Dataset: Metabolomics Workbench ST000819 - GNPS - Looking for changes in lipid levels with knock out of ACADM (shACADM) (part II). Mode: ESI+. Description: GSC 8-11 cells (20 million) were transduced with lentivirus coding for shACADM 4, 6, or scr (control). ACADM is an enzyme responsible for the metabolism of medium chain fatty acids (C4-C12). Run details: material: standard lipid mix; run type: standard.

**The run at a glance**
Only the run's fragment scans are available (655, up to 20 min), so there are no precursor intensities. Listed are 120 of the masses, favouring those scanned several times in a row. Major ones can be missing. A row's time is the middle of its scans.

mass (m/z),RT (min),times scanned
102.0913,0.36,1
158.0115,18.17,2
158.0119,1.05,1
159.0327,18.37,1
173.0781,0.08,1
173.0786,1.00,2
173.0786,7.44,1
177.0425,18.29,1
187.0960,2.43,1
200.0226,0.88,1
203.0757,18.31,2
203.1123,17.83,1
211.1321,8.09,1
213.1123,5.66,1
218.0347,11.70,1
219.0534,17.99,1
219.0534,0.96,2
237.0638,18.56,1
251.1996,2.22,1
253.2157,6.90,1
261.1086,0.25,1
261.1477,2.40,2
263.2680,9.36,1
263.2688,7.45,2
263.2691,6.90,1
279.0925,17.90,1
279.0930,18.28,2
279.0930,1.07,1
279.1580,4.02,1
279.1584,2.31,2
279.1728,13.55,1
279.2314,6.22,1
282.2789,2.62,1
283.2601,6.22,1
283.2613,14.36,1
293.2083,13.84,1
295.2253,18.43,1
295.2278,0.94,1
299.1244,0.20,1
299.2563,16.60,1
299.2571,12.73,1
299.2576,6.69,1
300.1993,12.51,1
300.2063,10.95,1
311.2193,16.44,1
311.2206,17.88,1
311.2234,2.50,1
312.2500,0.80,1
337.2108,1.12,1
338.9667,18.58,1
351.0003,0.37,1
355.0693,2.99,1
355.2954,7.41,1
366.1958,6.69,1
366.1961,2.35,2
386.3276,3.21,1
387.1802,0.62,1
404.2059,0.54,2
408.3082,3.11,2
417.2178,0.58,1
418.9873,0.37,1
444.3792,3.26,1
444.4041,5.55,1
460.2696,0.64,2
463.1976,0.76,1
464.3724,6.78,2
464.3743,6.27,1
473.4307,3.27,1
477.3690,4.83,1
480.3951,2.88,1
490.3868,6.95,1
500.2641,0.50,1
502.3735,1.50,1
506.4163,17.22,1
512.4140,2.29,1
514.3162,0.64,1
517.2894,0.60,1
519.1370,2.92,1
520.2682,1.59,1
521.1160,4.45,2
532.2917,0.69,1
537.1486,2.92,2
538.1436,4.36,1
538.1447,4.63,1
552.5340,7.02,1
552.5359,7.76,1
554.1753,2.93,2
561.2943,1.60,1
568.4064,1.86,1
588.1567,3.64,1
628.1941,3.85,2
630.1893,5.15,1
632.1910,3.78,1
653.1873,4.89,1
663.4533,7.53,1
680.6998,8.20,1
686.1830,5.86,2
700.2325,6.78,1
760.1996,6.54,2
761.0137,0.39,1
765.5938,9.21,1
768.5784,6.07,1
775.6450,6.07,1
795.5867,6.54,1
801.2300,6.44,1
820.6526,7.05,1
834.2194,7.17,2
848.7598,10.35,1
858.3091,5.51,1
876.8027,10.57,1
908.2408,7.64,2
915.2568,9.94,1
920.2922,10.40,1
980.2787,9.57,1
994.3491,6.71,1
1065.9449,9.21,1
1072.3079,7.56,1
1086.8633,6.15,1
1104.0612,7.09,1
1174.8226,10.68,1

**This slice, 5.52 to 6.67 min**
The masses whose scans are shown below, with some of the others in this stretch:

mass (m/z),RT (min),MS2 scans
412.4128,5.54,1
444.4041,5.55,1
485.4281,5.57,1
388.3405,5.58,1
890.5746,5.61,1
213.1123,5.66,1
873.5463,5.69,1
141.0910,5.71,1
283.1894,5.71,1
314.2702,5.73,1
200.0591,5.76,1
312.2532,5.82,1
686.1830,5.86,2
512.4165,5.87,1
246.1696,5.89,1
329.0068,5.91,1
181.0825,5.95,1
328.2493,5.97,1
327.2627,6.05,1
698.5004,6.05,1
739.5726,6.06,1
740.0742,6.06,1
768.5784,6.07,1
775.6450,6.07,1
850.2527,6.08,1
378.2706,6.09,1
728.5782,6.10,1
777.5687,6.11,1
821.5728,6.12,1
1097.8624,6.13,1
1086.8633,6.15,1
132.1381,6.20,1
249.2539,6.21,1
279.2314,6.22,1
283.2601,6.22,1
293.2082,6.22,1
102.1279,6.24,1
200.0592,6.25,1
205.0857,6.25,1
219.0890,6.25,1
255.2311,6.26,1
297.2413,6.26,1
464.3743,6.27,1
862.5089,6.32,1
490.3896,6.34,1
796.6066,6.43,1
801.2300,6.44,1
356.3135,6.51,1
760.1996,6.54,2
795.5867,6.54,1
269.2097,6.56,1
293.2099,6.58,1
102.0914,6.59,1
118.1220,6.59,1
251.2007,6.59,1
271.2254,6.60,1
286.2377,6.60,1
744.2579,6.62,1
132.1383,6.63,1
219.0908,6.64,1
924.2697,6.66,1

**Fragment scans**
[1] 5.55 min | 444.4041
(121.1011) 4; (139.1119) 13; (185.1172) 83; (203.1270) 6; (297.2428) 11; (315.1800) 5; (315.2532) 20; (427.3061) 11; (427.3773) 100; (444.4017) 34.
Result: The ion is C26H54NO4+. Confidence 1.00. Class: Fatty Acyls.
Fragment ions:
  139.1119 C9H15O+
  185.1172 C10H17O3+
  203.1270 C10H19O4+
  315.2532 C18H35O4+ (loss of C8H19N)
  427.3773 C26H51O4+ (loss of NH3)
  444.4017 precursor

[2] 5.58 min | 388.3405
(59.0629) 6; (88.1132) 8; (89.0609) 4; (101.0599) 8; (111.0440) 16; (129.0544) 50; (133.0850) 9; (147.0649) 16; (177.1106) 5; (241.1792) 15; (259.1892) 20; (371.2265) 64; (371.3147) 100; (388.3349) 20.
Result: [M+NH4]+ of C22H42O4, probably Di(2-ethylhexyl) adipate, CCCCC(CC)COC(=O)CCCCC(=O)OCC(CC)CCCC. Confidence 0.81. Class: Fatty Acyls.
Possible structures for C22H42O4 [M+NH4]+ (probability):
  Di(2-ethylhexyl) adipate, CCCCC(CC)COC(=O)CCCCC(=O)OCC(CC)CCCC 0.81
  Dioctyl adipate, CCCCCCCCOC(=O)CCCCC(=O)OCCCCCCCC 0.07
  other 0.12
Fragment ions:
  101.0599 C5H9O2+
  111.0440 C6H7O2+
  129.0544 C6H9O3+
  147.0649 C6H11O4+
  259.1892 C14H27O4+ from *OC(=O)CCCCC(=O)OCC(CC)CCCC
  371.3147 C22H43O4+ (loss of NH3)

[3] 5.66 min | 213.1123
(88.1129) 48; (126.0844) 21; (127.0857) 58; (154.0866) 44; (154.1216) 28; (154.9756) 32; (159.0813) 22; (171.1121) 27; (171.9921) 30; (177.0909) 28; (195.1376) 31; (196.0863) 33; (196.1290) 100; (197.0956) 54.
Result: Ion formula probably C12H13N4+. This spectrum alone may not be enough to confirm it.

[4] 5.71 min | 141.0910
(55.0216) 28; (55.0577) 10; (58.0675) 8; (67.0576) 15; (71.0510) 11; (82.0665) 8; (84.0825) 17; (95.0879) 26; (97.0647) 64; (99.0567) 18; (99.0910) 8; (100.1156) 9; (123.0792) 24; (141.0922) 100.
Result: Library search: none. No formula scored well. Low-mass fragments fit 82.0665 C5H8N+.

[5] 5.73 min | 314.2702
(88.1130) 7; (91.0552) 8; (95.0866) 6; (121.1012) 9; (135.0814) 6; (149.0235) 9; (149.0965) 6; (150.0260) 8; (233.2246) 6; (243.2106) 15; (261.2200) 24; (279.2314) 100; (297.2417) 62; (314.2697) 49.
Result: C18H36NO3+; most likely C18H32O3 as [M+NH4]+. No structure assigned. Confidence 0.84.
Fragment ions:
  91.0552 C7H7+
  95.0866 C7H11+
  121.1012 C9H13+
  135.0814 C9H11O+
  149.0965 C10H13O+
  233.2246 C17H29+
  243.2106 C18H27+
  261.2200 C18H29O+ (loss of 2 H2O + NH3)
  279.2314 C18H31O2+ (loss of H2O + NH3)
  297.2417 C18H33O3+ (loss of NH3)
  314.2697 precursor

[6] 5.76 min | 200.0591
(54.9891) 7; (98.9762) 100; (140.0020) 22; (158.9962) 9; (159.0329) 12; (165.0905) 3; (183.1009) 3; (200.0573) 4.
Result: Reads as calcium adduct ion (CaC7H14NO3+). Confidence 0.58.

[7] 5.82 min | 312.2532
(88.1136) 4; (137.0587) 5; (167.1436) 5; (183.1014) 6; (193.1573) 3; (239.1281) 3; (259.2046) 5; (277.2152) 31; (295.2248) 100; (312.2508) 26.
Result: The ion is C18H34NO3+. Confidence 1.00.
Fragment ions:
  137.0587 C8H9O2+
  167.1436 C11H19O+ (loss of C7H15NO2)
  183.1014 C10H15O3+ (loss of C8H19N)
  259.2046 C18H27O+ (loss of 2 H2O + NH3)
  277.2152 C18H29O2+ (loss of H2O + NH3)
  295.2248 C18H31O3+ (loss of NH3)
  312.2508 precursor

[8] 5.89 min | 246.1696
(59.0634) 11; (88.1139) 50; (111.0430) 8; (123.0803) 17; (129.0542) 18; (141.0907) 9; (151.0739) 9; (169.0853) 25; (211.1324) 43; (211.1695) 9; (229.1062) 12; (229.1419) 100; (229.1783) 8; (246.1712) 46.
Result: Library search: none. No formula scored well. Mass differences fit NH3 to 229.1419, H2O + NH3 to 211.1324.

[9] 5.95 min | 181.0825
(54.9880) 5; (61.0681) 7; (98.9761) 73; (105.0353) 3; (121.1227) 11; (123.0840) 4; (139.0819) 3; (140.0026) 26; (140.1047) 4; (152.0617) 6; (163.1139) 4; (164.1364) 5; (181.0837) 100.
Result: Ion formula probably C8H14NaO3+. This spectrum alone may not be enough to confirm it.

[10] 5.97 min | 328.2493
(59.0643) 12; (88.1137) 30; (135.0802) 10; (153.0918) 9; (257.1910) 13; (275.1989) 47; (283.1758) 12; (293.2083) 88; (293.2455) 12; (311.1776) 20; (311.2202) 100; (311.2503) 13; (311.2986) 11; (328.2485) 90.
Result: Ion formula probably C18H34NO4+.

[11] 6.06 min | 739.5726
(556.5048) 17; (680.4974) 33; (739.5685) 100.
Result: C40H81N2NaO6P+; most likely C40H81N2O6P as [M+Na]+. No structure assigned. Confidence 0.88. Class: Sphingolipids.
Fragment ions:
  680.4974 C37H72NNaO6P+ (loss of C3H9N)
  739.5685 precursor

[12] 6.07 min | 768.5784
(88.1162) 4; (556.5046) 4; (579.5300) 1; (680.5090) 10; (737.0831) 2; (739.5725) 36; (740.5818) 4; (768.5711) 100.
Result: Ion formula probably C44H81NO7P+. The selected precursor is its M+2 isotope peak.

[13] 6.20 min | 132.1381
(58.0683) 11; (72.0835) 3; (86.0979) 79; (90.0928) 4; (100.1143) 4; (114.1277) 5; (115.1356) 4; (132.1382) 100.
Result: The ion is C7H18NO+. A better scan would help confirm this.

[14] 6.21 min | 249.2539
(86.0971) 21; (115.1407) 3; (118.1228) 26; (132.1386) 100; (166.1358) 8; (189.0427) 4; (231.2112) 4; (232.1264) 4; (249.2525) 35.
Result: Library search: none. No formula scored well. Low-mass fragments fit 132.1386 C7H18NO+, 118.1228 C6H16NO+.

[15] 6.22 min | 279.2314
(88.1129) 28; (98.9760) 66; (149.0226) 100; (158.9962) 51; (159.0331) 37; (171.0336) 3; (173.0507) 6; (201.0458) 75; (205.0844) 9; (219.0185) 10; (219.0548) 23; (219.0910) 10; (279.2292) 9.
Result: Ion formula probably C18H31O2+. This ion alone may not settle the call. Some main peaks are unassigned, so the spectrum may be mixed.

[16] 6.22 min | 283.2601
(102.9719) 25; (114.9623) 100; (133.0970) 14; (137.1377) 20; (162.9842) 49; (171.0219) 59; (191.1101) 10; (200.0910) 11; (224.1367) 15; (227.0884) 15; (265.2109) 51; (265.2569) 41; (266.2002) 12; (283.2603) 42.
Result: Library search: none. No formula scored well.

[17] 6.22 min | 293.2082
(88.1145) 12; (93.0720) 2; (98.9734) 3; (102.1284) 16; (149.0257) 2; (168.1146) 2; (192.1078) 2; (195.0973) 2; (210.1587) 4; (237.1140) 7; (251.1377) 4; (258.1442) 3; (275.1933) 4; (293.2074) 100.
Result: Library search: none. No formula scored well. Low-mass fragments fit 102.1284 C6H16N+.

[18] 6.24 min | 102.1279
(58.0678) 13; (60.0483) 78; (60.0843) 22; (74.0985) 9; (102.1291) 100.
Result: Ion formula probably C6H16N+. Some main peaks are unassigned, so the spectrum may be mixed.

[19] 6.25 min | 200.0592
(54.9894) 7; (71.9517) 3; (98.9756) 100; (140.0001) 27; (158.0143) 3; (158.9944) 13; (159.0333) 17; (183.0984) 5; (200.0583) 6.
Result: Reads as calcium adduct ion (CaC7H14NO3+). Confidence 0.58.

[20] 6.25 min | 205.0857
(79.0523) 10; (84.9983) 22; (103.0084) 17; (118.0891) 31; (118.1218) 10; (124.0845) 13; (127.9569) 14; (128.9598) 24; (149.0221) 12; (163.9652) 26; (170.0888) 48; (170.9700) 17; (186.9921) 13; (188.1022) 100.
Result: Ion formula probably C12H13O3+. This spectrum alone may not be enough to confirm it. Some main peaks are unassigned, so the spectrum may be mixed.

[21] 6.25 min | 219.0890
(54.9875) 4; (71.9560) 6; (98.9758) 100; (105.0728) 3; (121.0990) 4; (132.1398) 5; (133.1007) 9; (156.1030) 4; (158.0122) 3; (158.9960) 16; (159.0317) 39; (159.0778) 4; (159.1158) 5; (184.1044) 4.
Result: Reads as metal adduct ion. Confidence 0.71.

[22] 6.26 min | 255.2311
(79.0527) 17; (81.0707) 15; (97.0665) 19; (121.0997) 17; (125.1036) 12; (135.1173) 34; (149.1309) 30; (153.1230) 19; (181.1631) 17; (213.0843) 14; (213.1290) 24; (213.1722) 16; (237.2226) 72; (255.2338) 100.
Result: A weak lead: FA 16:1, C16H30O2, [M+H]+.

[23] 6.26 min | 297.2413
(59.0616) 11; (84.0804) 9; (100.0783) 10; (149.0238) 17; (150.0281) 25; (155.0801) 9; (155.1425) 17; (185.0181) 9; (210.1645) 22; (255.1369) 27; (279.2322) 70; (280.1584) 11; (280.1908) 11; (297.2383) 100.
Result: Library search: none. No formula scored well. Mass differences fit H2O to 279.2322. Low-mass fragments fit 84.0804 C5H10N+, 59.0616 C2H7N2+.

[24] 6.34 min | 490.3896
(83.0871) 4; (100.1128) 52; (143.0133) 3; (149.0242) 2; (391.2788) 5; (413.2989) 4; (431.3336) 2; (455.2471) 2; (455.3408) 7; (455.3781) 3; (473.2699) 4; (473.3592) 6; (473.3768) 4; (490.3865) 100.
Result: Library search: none. Ranked ion formulas (unconfirmed): C30H52NO4+ 0.68. Low-mass fragments fit 100.1128 C6H14N+.

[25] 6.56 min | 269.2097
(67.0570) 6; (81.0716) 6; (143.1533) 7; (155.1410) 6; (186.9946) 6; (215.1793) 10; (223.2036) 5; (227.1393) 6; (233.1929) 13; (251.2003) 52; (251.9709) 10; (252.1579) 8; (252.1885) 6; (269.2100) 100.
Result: Ion formula probably C16H29O3+.

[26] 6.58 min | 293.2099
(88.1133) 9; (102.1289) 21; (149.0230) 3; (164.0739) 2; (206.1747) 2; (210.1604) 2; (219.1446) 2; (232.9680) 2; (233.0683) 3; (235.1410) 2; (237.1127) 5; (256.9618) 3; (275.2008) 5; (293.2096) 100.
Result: Ion formula probably C16H30NaO3+. This ion alone may not settle the call.

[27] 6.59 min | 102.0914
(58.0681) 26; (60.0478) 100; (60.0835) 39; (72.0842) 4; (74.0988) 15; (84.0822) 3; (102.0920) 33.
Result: Ion formula probably C5H12NO+.

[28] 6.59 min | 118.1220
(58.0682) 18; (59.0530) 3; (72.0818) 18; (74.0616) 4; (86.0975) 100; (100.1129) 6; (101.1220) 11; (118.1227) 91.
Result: The ion is C6H16NO+. Confidence 1.00.
Fragment ions:
  72.0818 C4H10N+ (loss of C2H6O)
  86.0975 C5H12N+ (loss of CH4O)
  100.1129 C6H14N+ (loss of H2O)
  118.1227 precursor

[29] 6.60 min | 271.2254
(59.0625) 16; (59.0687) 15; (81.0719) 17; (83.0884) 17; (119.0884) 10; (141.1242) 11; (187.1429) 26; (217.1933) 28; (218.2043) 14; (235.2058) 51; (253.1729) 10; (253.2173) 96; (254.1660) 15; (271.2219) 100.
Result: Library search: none. Ranked ion formulas (unconfirmed): C16H31O3+ 0.91. Assuming C16H31O3+: peaks explained: 253.2173 C16H29O2+, 235.2058 C16H27O+, 217.1933 C16H25+. Mass differences fit 2 H2O to 235.2058, 3 H2O to 217.1933.

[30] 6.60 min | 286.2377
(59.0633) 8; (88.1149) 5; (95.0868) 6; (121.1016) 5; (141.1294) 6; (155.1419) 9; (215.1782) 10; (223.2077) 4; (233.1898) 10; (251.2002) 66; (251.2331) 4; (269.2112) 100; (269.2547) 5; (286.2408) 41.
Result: Ion formula probably C16H32NO3+. Confidence 0.80.
Fragment ions:
  95.0868 C7H11+ (loss of C9H21NO3)
  121.1016 C9H13+
  155.1419 C10H19O+ (loss of C6H13NO2)
  215.1782 C16H23+
  233.1898 C16H25O+ (loss of 2 H2O + NH3)
  251.2002 C16H27O2+ (loss of H2O + NH3)
  269.2112 C16H29O3+ (loss of NH3)
  286.2408 precursor

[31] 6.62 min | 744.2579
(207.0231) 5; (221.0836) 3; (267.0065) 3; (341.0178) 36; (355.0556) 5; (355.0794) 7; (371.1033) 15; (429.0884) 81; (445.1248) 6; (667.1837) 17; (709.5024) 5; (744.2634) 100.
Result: Reads as siloxane background ion. Confidence 0.95.

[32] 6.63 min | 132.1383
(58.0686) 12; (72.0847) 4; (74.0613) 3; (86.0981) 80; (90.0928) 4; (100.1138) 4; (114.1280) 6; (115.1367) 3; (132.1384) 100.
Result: Ion formula probably C7H18NO+. This spectrum alone may not be enough to confirm it.

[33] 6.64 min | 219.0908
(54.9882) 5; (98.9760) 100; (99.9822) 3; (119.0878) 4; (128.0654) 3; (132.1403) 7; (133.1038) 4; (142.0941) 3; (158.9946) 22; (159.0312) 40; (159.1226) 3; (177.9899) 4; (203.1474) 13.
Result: Reads as metal adduct ion. Confidence 0.71.

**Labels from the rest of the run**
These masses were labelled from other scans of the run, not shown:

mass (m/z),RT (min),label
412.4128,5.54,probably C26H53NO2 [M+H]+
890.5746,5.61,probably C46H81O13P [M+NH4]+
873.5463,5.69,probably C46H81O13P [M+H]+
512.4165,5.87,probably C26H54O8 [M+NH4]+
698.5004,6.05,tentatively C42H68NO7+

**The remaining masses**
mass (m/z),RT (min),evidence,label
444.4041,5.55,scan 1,C26H54NO4+
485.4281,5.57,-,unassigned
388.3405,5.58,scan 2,"likely Di(2-ethylhexyl) adipate, C22H42O4 [M+NH4]+, usually a lab contaminant"
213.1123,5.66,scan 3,tentatively C12H13N4+
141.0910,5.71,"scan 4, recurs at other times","unassigned (perhaps background, or a peak's tail)"
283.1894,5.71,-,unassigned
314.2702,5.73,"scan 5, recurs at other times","probably C18H32O3 [M+NH4]+ (perhaps background, or a peak's tail)"
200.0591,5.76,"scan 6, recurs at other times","probably a calcium adduct ion (perhaps background, or a peak's tail)"
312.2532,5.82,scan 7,C18H34NO3+
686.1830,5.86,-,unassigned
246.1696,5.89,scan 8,unassigned
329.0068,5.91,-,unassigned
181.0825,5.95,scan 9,tentatively C8H14NaO3+
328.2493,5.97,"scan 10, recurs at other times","tentatively C18H34NO4+ (perhaps background, or a peak's tail)"
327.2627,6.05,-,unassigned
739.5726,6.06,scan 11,probably C40H81N2O6P [M+Na]+
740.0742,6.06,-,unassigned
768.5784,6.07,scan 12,perhaps an isotope peak of C44H81NO7P+
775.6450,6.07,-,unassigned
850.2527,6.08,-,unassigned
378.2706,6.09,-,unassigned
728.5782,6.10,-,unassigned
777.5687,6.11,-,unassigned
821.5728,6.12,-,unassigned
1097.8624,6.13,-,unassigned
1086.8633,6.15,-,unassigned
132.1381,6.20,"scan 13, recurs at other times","probably C7H18NO+ (perhaps background, or a peak's tail)"
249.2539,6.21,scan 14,unassigned
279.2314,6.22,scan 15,tentatively C18H31O2+ (the spectrum may be mixed)
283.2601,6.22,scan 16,unassigned
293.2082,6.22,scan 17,unassigned
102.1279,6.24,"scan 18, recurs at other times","tentatively C6H16N+ (the spectrum may be mixed) (perhaps background, or a peak's tail)"
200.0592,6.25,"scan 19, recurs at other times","probably a calcium adduct ion (perhaps background, or a peak's tail)"
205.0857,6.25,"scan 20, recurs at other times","tentatively C12H13O3+ (the spectrum may be mixed) (perhaps background, or a peak's tail)"
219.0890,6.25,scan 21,probably a metal adduct ion
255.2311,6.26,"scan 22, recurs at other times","tentatively FA 16:1, C16H30O2 [M+H]+ (perhaps background, or a peak's tail)"
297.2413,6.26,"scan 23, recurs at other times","unassigned (perhaps background, or a peak's tail)"
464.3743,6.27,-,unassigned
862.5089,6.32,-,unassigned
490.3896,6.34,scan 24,unassigned
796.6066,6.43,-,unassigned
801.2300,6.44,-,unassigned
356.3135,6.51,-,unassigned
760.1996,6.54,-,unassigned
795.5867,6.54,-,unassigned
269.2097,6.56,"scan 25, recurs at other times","tentatively C16H29O3+ (perhaps background, or a peak's tail)"
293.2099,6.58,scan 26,tentatively C16H30NaO3+
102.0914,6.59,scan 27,tentatively C5H12NO+
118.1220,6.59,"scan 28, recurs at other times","C6H16NO+ (perhaps background, or a peak's tail)"
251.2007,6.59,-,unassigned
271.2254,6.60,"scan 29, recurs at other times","unassigned (perhaps background, or a peak's tail)"
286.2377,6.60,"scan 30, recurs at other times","tentatively C16H32NO3+ (perhaps background, or a peak's tail)"
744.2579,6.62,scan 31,probably a siloxane background ion
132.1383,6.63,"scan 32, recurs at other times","tentatively C7H18NO+ (perhaps background, or a peak's tail)"
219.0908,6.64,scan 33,probably a metal adduct ion
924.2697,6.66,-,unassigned